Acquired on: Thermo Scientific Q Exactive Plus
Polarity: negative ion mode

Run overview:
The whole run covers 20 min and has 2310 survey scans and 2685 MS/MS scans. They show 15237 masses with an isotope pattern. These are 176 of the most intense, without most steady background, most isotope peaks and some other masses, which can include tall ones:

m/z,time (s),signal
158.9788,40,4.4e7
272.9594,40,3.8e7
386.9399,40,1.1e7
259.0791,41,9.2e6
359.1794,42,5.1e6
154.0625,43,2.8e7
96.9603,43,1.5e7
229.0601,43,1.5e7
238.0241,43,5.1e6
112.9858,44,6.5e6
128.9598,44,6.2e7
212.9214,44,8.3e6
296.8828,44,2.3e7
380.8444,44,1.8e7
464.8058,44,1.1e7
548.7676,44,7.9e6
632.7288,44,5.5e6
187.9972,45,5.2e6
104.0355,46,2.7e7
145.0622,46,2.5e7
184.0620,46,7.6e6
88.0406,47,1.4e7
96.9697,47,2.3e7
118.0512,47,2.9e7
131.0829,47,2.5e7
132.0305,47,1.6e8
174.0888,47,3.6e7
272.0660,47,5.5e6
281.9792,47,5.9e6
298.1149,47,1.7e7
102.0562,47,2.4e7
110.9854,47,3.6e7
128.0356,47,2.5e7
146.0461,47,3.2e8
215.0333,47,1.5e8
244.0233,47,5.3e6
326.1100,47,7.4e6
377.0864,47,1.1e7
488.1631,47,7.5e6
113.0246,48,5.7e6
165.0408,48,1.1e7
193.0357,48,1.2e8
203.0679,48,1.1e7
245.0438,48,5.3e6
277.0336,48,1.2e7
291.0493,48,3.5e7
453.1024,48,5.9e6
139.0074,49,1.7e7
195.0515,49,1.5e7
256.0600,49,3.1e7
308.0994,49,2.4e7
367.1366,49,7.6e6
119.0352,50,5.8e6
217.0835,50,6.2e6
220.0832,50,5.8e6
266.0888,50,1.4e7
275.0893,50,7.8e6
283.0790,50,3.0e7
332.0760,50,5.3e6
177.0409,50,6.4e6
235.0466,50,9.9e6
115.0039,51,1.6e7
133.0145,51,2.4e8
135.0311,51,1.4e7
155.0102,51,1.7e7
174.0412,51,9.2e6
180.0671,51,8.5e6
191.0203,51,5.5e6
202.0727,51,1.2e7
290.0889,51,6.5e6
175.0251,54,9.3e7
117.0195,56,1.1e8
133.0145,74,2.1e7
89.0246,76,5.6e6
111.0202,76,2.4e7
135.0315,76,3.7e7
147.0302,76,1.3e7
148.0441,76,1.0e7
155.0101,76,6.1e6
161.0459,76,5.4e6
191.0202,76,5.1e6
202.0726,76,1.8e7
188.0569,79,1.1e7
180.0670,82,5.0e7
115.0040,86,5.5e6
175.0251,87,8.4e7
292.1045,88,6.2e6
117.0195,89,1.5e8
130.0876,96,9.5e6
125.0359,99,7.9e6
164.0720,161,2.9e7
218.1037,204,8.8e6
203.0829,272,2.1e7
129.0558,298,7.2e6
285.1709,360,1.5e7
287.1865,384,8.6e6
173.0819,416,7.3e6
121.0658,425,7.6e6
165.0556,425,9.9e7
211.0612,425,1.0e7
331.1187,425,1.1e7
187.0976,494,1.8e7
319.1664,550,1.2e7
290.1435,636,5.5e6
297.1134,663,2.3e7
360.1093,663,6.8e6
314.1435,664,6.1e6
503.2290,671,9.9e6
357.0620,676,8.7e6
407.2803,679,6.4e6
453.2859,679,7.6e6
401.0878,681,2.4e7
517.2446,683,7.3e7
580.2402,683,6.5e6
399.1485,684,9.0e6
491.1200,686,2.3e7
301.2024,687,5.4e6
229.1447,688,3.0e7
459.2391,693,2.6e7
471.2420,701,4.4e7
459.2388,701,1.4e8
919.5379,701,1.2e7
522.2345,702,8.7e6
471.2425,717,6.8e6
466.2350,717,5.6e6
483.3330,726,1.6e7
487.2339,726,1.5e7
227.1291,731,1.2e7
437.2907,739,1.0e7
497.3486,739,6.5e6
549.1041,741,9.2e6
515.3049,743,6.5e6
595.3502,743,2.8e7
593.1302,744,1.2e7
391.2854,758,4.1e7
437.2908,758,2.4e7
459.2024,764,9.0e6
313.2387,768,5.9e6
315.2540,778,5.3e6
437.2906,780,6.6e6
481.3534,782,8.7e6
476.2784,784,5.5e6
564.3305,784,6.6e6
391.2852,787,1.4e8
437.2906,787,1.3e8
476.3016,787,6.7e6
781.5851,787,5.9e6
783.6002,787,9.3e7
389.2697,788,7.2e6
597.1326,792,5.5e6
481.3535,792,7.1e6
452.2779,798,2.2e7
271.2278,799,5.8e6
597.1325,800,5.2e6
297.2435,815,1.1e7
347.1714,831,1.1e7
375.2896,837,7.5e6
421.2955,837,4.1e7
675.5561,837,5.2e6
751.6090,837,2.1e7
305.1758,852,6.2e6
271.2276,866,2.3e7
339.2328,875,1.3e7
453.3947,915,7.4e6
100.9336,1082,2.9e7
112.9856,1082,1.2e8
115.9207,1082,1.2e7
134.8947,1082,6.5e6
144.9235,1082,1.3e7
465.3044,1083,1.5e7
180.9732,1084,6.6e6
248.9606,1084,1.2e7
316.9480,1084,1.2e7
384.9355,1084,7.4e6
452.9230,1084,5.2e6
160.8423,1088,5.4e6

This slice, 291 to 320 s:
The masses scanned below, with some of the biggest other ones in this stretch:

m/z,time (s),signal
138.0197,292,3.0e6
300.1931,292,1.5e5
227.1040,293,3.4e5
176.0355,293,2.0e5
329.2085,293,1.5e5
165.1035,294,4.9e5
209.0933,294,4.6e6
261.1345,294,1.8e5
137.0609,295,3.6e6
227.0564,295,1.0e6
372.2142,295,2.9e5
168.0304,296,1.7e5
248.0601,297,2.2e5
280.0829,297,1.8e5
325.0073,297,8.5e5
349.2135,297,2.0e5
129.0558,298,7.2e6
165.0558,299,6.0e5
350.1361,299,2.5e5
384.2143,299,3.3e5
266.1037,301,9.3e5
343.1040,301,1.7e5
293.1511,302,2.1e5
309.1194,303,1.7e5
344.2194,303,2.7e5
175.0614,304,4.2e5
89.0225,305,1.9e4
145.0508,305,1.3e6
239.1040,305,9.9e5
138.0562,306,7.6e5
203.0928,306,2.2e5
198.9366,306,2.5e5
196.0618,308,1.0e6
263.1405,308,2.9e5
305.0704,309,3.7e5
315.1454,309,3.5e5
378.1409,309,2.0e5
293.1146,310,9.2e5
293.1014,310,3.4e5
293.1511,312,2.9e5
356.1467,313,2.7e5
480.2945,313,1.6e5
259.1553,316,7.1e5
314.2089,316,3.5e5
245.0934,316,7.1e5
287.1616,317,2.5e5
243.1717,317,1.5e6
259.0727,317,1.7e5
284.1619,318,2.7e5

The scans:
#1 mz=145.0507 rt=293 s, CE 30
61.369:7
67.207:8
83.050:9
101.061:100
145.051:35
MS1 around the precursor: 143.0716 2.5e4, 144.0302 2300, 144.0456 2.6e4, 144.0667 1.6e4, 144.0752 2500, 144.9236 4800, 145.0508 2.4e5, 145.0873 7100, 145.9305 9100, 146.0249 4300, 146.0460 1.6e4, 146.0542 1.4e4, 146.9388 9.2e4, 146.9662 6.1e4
Ion formula C6H9O4-; adduct and structure open. (p = 1.00). Likely class: Fatty Acyls.
Fragment ions: 83.050 = C5H7O- (CH2O3 lost) | 101.061 = C5H9O2- (CO2 lost) | 145.051 = C6H9O4- precursor

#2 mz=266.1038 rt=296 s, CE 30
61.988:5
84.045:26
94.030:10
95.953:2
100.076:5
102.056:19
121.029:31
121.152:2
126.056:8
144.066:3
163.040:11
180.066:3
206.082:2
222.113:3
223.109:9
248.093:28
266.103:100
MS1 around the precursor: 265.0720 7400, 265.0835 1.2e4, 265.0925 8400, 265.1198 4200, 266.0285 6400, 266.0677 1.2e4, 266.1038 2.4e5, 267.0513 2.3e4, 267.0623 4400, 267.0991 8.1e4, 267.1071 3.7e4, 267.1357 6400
Ion formula C13H16NO5-; adduct and structure open. (p = 1.00). Likely class: Carboxylic acids and derivatives.
Fragment ions: 84.045 = C4H6NO- | 94.030 = C5H4NO- | 100.076 = C5H10NO- | 102.056 = C4H8NO2- | 121.029 = C7H5O2- | 126.056 = C6H8NO2- | 144.066 = C6H10NO3- | 163.040 = C9H7O3- | 180.066 = C9H10NO3- (C4H6O2 lost) | 206.082 = C11H12NO3- (C2H4O2 lost) | 222.113 = C12H16NO3- (CO2 lost) | 248.093 = C13H14NO4- (H2O lost) | 266.103 = C13H16NO5- precursor

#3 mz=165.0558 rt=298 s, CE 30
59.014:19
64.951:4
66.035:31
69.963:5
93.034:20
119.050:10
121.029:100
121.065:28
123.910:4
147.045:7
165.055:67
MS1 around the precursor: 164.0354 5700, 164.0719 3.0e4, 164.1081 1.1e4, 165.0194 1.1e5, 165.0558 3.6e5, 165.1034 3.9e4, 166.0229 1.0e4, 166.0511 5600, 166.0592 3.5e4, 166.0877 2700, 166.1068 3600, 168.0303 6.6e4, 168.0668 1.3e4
Ion formula C9H9O3-; adduct and structure open. (p = 1.00).
Fragment ions: 59.014 = C2H3O2- | 93.034 = C6H5O- (C3H4O2 lost) | 119.050 = C8H7O- (CH2O2 lost) | 121.029 = C7H5O2- (C2H4O lost) | 121.065 = C8H9O- (CO2 lost) | 147.045 = C9H7O2- (H2O lost) | 165.055 = C9H9O3- precursor

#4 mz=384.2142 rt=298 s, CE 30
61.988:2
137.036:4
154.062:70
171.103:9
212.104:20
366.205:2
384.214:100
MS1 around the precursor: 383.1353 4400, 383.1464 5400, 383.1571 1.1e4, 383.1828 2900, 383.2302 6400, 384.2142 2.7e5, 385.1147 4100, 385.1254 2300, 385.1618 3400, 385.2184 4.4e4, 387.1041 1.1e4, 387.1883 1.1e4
Ion C18H30N3O6-, likely [M-H]- of C18H31N3O6; structure open. (p = 0.98). Likely class: Carboxylic acids and derivatives.
Fragment ions: 137.036 = C6H5N2O2- | 154.062 = C6H8N3O2- | 171.103 = C9H15O3- | 212.104 = C9H14N3O3- | 384.214 = C18H30N3O6- precursor

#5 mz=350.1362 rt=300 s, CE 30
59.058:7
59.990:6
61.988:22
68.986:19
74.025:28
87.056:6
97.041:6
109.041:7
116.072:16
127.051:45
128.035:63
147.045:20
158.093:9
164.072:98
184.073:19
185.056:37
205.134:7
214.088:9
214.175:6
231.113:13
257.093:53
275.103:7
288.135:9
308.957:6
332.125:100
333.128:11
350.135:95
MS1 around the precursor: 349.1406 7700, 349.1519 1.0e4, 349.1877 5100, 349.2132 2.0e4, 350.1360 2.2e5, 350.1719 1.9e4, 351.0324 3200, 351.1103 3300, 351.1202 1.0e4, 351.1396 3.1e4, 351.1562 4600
Ion formula C16H20N3O6-; adduct and structure open. (p = 1.00). Likely class: Carboxylic acids and derivatives.
Fragment ions: 74.025 = C2H4NO2- | 87.056 = C3H7N2O- | 97.041 = C4H5N2O- | 109.041 = C5H5N2O- | 116.072 = C5H10NO2- | 127.051 = C5H7N2O2- | 128.035 = C5H6NO3- | 147.045 = C9H7O2- | 158.093 = C6H12N3O2- | 164.072 = C9H10NO2- | 184.073 = C7H10N3O3- | 185.056 = C7H9N2O4- | 205.134 = C12H17N2O- | 214.088 = C13H12NO2- | 231.113 = C13H15N2O2- | 257.093 = C14H13N2O3- (C2H7NO3 lost) | 275.103 = C14H15N2O4- (C2H5NO2 lost) | 288.135 = C15H18N3O3- (CH2O3 lost) | 332.125 = C16H18N3O5- (H2O lost) | 350.135 = C16H20N3O6- precursor

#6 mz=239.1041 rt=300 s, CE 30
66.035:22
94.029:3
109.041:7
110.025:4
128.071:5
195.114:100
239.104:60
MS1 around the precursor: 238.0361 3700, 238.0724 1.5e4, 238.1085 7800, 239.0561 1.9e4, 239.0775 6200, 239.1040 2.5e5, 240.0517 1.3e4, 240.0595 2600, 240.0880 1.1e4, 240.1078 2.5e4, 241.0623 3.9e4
Ion C11H15N2O4-, likely [M-H]- of C11H16N2O4; structure open. (p = 0.98). Likely class: Carboxylic acids and derivatives.
Fragment ions: 66.035 = C4H4N- | 109.041 = C5H5N2O- | 110.025 = C5H4NO2- | 128.071 = C6H10NO2- | 195.114 = C10H15N2O2- (CO2 lost) | 239.104 = C11H15N2O4- precursor
Candidates for C11H16N2O4 [M-H]-, with the chance of each: NC(CCCCn1cccc1C(=O)O)C(=O)O (in silico), p=0.17 | not listed, p=0.83

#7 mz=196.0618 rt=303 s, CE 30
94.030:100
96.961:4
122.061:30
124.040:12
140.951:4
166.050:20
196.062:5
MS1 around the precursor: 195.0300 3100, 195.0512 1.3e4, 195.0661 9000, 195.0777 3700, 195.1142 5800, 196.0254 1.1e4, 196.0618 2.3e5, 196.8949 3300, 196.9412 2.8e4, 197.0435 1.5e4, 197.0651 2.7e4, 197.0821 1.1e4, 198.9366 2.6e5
Ion C9H10NO4-, likely [M-H]- of C9H11NO4; structure open. (p = 0.93).
Fragment ions: 94.030 = C5H4NO- | 122.061 = C7H8NO- (C2H2O3 lost) | 124.040 = C6H6NO2- (C3H4O2 lost) | 166.050 = C8H8NO3- (CH2O lost) | 196.062 = C9H10NO4- precursor
Candidates for C9H11NO4 [M-H]-, with the chance of each: alapyridaine, CC(C(=O)[O-])[n+]1cc(O)ccc1CO, p=0.06 | 2-[2-formyl-5-(hydroxymethyl)pyrrol-1-yl]propanoic acid, CC(C(=O)O)n1c(C=O)ccc1CO (in silico), p=0.03 | CCn1cc(C(=O)O)c(=O)cc1CO (in silico), p=0.03 | not listed, p=0.88

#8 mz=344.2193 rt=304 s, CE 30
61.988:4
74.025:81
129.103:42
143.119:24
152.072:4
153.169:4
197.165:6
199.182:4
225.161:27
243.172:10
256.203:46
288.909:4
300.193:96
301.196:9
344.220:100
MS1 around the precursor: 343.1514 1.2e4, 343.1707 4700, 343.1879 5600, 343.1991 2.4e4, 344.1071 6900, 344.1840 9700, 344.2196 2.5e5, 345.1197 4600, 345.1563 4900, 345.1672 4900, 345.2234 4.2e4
Ion C16H30N3O5-, likely [M-H]- of C16H31N3O5; structure open. (p = 1.00). Likely class: Polypeptides.
Fragment ions: 74.025 = C2H4NO2- | 129.103 = C6H13N2O- | 143.119 = C7H15N2O- | 152.072 = C8H10NO2- | 197.165 = C11H21N2O- | 225.161 = C12H21N2O2- | 243.172 = C12H23N2O3- | 256.203 = C13H26N3O2- (C3H4O3 lost) | 300.193 = C14H26N3O4- (C2H4O lost) | 344.220 = C16H30N3O5- precursor

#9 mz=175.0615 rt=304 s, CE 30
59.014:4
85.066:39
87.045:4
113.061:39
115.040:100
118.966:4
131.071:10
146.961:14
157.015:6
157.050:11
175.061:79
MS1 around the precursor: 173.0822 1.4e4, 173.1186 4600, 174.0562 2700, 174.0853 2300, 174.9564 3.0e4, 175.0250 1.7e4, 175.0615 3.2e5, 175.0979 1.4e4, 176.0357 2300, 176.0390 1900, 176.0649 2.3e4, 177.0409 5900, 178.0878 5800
Putatively 2-Isopropylmalic acid (C7H12O5, [M-H]-): C(C)(C)C(O)(CC(=O)O)C(=O)O. Compound class: Lipids and lipid-like molecules / Fatty Acyls.
Fragment ions: 59.014 = C2H3O2- acetate or sugar cross-ring ion | 85.066 = C5H9O- (C2H2O4 lost) | 87.045 = C4H7O2- (C3H4O3 lost) | 113.061 = C6H9O2- (CH2O3 lost) | 115.040 = C5H7O3- (piece *C(O)(C(=O)O)C(C)C) | 131.071 = C6H11O3- (CO2 lost) | 157.050 = C7H9O4- (H2O lost) | 175.061 = C7H11O5- precursor

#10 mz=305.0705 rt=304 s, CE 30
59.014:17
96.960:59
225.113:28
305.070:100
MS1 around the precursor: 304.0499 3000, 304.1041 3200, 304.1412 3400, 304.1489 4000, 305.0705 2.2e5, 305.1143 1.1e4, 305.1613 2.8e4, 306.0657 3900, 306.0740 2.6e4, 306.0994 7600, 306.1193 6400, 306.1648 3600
Ion C12H17O7S-, likely [M-H]- of C12H18O7S; structure open. (p = 1.00).
Fragment ions: 59.014 = C2H3O2- | 96.960 = HO4S- | 225.113 = C12H17O4- (SO3 lost) | 305.070 = C12H17O7S- precursor

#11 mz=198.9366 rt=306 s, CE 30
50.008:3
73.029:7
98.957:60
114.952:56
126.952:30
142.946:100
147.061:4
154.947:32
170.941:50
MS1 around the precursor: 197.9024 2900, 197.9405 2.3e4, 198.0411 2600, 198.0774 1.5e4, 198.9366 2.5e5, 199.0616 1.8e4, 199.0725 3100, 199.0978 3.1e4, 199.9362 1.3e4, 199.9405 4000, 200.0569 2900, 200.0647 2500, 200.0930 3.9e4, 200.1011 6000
Likely inorganic or metal-containing ion. (p = 0.80)

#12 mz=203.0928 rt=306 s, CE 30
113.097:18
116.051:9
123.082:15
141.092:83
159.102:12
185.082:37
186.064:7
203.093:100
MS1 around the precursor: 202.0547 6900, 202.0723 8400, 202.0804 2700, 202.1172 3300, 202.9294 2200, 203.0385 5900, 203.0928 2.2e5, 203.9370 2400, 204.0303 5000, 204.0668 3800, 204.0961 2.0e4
Ion formula C9H15O5-; adduct and structure open. (p = 1.00).
Fragment ions: 113.097 = C7H13O- (C2H2O4 lost) | 123.082 = C8H11O- (CH4O4 lost) | 141.092 = C8H13O2- (CH2O3 lost) | 159.102 = C8H15O3- (CO2 lost) | 185.082 = C9H13O4- (H2O lost) | 203.093 = C9H15O5- precursor

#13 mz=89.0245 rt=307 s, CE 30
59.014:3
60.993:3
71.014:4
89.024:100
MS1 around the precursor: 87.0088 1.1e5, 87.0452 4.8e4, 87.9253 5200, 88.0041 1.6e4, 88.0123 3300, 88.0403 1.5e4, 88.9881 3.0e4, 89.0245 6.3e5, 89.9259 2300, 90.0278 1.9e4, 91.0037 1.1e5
Ion C3H5O3-, likely [M-H]- of C3H6O3; structure open. (p = 0.87).
Fragment ions: 59.014 = C2H3O2- (CH2O lost) | 60.993 = CHO3- (C2H4 lost) | 71.014 = C3H3O2- (H2O lost) | 89.024 = C3H5O3- precursor
Candidates for C3H6O3 [M-H]-, with the chance of each: 3-hydroxypropionic acid, O=C(O)CCO, p=0.24 | Dihydroxyacetone, O=C(CO)CO, p=0.14 | oxetane-2,2-diol, OC1(O)CCO1, p=0.03 | not listed, p=0.59

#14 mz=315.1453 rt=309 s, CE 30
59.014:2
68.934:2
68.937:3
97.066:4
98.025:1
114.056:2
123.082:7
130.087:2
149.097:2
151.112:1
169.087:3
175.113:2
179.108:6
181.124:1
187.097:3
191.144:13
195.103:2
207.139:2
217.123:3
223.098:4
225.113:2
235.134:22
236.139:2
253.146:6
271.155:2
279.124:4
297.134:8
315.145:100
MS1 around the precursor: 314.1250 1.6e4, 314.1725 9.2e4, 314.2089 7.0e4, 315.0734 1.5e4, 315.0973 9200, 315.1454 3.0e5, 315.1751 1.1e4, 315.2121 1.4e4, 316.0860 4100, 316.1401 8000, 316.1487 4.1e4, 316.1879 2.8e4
Ion C15H23O7-, likely [M-H]- of C15H24O7; structure open. (p = 0.96).
Fragment ions: 59.014 = C2H3O2- | 97.066 = C6H9O- | 123.082 = C8H11O- | 149.097 = C10H13O- | 151.112 = C10H15O- | 169.087 = C9H13O3- | 175.113 = C12H15O- | 179.108 = C11H15O2- | 181.124 = C11H17O2- | 187.097 = C9H15O4- | 191.144 = C13H19O- | 195.103 = C11H15O3- | 207.139 = C13H19O2- | 217.123 = C14H17O2- | 223.098 = C12H15O4- (C3H8O3 lost) | 225.113 = C12H17O4- (C3H6O3 lost) | 235.134 = C14H19O3- (CH4O4 lost) | 253.146 = C14H21O4- (CH2O3 lost) | 271.155 = C14H23O5- (CO2 lost) | 279.124 = C15H19O5- (2 H2O lost) | 297.134 = C15H21O6- (H2O lost) | 315.145 = C15H23O7- precursor

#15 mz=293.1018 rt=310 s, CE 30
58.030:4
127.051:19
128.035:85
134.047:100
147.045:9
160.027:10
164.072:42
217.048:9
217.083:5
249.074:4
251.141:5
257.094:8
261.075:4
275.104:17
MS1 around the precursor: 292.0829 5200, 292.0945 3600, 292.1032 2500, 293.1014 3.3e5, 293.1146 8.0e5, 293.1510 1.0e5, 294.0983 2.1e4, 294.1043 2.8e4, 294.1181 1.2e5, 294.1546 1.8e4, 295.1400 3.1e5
Ion C11H13N6O4-, likely [M-H]- of C11H14N6O4; structure open. A better scan would help confirm this. (p = 0.89) The spectrum may be mixed.
Fragment ions: 127.051 = C5H7N2O2- | 128.035 = C5H6NO3- | 134.047 = C5H4N5- | 217.048 = C8H5N6O2- (C3H8O2 lost)
Candidates for C11H14N6O4 [M-H]-, with the chance of each: COC(=O)C(NC(=O)Nc1ncnc2nc[nH]c12)C(C)O (in silico), p=0.20 | not listed, p=0.80

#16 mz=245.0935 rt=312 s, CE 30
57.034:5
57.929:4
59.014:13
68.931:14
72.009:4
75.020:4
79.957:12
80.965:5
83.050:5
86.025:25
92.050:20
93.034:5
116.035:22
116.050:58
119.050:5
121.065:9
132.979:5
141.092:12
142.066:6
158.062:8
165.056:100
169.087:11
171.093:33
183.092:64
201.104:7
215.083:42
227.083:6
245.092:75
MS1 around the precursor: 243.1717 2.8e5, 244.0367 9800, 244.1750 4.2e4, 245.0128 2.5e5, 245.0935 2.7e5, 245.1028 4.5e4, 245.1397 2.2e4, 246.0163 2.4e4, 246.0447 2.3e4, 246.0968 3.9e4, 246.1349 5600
Ion C13H13N2O3-, likely [M-H]- of C13H14N2O3; structure open. (p = 0.91).
Fragment ions: 57.034 = C3H5O- | 59.014 = C2H3O2- | 72.009 = C2H2NO2- | 83.050 = C5H7O- | 86.025 = C3H4NO2- | 92.050 = C6H6N- | 93.034 = C6H5O- | 116.035 = C4H6NO3- | 116.050 = C8H6N- | 119.050 = C8H7O- | 121.065 = C8H9O- | 142.066 = C10H8N- | 158.062 = C10H8NO- (C3H5NO2 lost) | 165.056 = C9H9O3- (C4H4N2 lost) | 171.093 = C11H11N2- (C2H2O3 lost) | 183.092 = C12H11N2- (CH2O3 lost) | 201.104 = C12H13N2O- (CO2 lost) | 215.083 = C12H11N2O2- (CH2O lost) | 227.083 = C13H11N2O2- (H2O lost) | 245.092 = C13H13N2O3- precursor
Candidates for C13H14N2O3 [M-H]-, with the chance of each: O=C(O)C1Cc2c([nH]c3ccccc23)C(CO)N1, p=0.38 | O=C(O)C(Cc1c[nH]c2ccccc12)N=CCO, p=0.06 | not listed, p=0.56

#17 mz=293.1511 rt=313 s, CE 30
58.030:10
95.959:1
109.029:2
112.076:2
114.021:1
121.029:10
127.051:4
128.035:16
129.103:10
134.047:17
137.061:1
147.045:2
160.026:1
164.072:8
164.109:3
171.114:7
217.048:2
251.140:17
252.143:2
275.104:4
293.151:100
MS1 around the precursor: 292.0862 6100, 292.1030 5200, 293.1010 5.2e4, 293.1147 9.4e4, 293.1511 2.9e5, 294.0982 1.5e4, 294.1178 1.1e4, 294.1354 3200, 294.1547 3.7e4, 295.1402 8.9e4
Ion C15H21N2O4-, likely [M-H]- of C15H22N2O4; structure open. (p = 0.94).
Fragment ions: 58.030 = C2H4NO- | 109.029 = C6H5O2- | 112.076 = C6H10NO- | 121.029 = C7H5O2- | 127.051 = C5H7N2O2- | 128.035 = C5H6NO3- | 129.103 = C6H13N2O- | 137.061 = C8H9O2- | 147.045 = C9H7O2- | 164.072 = C9H10NO2- | 164.109 = C10H14NO- | 171.114 = C8H15N2O2- | 251.140 = C13H19N2O3- (C2H2O lost) | 293.151 = C15H21N2O4- precursor
Candidates for C15H22N2O4 [M-H]-, with the chance of each: CC(=O)NCCCCNC(=O)CCc1ccc(O)c(O)c1 (in silico), p=0.15 | not listed, p=0.85

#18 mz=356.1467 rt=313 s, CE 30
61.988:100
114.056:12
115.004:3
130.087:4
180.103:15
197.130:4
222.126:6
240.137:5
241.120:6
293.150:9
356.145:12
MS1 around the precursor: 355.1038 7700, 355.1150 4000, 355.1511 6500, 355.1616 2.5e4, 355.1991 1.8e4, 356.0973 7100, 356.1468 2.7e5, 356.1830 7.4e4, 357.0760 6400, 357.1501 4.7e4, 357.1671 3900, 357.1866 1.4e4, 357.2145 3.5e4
Elutes with scan 17, and the two masses fit one molecule, C15H22N2O4, as [M-H]- there and [M+NO3]- here. From this scan alone: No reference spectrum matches. Tentative formulas, best first: C15H22N3O7- 0.86. If C15H22N3O7-: fragment formulas: 241.120 C11H17N2O4-, 197.130 C10H17N2O2-, 180.103 C10H14NO2-, 130.087 C6H12NO2-, 114.056 C5H8NO2-.

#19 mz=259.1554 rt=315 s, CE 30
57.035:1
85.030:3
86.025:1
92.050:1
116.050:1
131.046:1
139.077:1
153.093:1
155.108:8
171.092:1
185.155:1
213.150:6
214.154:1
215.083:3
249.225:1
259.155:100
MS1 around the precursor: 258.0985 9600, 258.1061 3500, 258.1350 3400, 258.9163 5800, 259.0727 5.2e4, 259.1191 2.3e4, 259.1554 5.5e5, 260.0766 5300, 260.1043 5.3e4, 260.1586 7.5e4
Ion formula C13H23O5-; adduct and structure open. (p = 0.98).
Fragment ions: 57.035 = C3H5O- | 85.030 = C4H5O2- | 139.077 = C8H11O2- | 153.093 = C9H13O2- | 155.108 = C9H15O2- | 185.155 = C11H21O2- (C2H2O3 lost) | 213.150 = C12H21O3- (CH2O2 lost) | 259.155 = C13H23O5- precursor

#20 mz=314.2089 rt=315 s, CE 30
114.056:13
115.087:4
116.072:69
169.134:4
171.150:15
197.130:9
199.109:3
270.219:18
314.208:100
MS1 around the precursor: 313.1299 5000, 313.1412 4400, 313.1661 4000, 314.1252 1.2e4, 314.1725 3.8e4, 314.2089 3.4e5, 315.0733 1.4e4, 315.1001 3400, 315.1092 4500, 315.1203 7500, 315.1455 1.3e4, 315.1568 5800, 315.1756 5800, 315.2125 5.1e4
Tentatively CC(C)C(N)C(=O)NC(C(=O)NC(C(=O)O)C(C)C)C(C)C or a related isomer (C15H29N3O4, [M-H]-). (p = 0.70). Likely class: Polypeptides.
Fragment ions: 114.056 = C5H8NO2- | 115.087 = C5H11N2O- | 116.072 = C5H10NO2- | 169.134 = C9H17N2O- | 171.150 = C9H19N2O- | 197.130 = C10H17N2O2- | 270.219 = C14H28N3O2- (CO2 lost) | 314.208 = C15H28N3O4- precursor

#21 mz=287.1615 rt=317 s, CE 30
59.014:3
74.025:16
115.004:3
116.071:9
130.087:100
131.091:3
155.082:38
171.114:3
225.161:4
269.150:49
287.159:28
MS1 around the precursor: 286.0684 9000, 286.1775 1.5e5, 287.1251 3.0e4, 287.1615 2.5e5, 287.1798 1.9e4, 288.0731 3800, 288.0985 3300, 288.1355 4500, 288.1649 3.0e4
Ion C13H23N2O5-, likely [M-H]- of C13H24N2O5; structure open. (p = 0.99). Likely class: Carboxylic acids and derivatives.
Fragment ions: 74.025 = C2H4NO2- | 116.071 = C5H10NO2- | 130.087 = C6H12NO2- | 155.082 = C7H11N2O2- | 225.161 = C12H21N2O2- (CH2O3 lost) | 269.150 = C13H21N2O4- (H2O lost) | 287.159 = C13H23N2O5- precursor

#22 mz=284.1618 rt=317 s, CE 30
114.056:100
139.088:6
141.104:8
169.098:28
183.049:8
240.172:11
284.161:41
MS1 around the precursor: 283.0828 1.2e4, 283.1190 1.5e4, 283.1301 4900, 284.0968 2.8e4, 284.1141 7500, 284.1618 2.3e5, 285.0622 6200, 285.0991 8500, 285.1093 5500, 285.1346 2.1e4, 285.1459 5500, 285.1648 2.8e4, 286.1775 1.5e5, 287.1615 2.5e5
Ion formula C13H22N3O4-; adduct and structure open. (p = 1.00).
Fragment ions: 114.056 = C5H8NO2- | 139.088 = C7H11N2O- | 141.104 = C7H13N2O- | 169.098 = C8H13N2O2- | 240.172 = C12H22N3O2- (CO2 lost) | 284.161 = C13H22N3O4- precursor

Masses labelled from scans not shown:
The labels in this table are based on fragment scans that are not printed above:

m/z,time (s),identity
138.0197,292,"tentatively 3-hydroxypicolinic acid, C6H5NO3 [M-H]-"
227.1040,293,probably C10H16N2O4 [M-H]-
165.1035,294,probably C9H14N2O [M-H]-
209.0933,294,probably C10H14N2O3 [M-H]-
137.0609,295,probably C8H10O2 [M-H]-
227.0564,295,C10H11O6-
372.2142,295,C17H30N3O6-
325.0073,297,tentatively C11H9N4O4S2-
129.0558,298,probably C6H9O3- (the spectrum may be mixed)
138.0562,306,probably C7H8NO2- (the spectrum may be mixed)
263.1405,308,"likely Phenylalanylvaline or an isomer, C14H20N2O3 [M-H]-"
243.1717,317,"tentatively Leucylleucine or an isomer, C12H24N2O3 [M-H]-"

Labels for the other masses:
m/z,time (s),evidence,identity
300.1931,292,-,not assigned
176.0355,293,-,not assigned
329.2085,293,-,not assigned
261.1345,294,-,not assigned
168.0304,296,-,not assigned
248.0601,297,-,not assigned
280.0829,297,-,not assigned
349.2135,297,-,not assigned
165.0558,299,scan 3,C9H9O3-
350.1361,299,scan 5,C16H20N3O6-
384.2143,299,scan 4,probably C18H31N3O6 [M-H]-
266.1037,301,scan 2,C13H16NO5-
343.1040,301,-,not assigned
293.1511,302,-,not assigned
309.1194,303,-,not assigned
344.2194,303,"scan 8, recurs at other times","probably C16H31N3O5 [M-H]- (perhaps background, or a peak's tail)"
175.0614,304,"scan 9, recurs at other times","putatively 2-Isopropylmalic acid, C7H12O5 [M-H]- (perhaps background, or a peak's tail)"
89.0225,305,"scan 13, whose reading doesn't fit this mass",not assigned
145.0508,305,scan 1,C6H9O4-
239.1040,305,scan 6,probably C11H16N2O4 [M-H]-
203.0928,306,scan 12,C9H15O5-
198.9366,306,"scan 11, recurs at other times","probably an inorganic or metal-containing ion (perhaps background, or a peak's tail)"
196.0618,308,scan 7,probably C9H11NO4 [M-H]-
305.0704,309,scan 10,probably C12H18O7S [M-H]-
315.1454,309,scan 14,probably C15H24O7 [M-H]-
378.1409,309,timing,probably [M+NO3]- of the molecule that gives 315.1454 (C15H24O7)
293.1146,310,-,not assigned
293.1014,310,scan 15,probably C11H14N6O4 [M-H]- (the spectrum may be mixed)
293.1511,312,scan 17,probably C15H22N2O4 [M-H]-
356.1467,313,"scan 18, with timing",probably [M+NO3]- of the molecule that gives 293.1511 (C15H22N2O4)
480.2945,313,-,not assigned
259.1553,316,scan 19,C13H23O5-
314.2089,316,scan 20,"tentatively CC(C)C(N)C(=O)NC(C(=O)NC(C(=O)O)C(C)C)C(C)C or an isomer, C15H29N3O4 [M-H]-"
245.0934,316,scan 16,probably C13H14N2O3 [M-H]-
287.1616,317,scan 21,probably C13H24N2O5 [M-H]-
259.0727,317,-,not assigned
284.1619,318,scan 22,C13H22N3O4-

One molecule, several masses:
- At 309 s, 2 masses probably come from one molecule, C15H24O7: 315.1454 [M-H]- and 378.1409 [M+NO3]-.
- At 312 s, 2 masses probably come from one molecule, C15H22N2O4: 293.1511 [M-H]- and 356.1467 [M+NO3]-.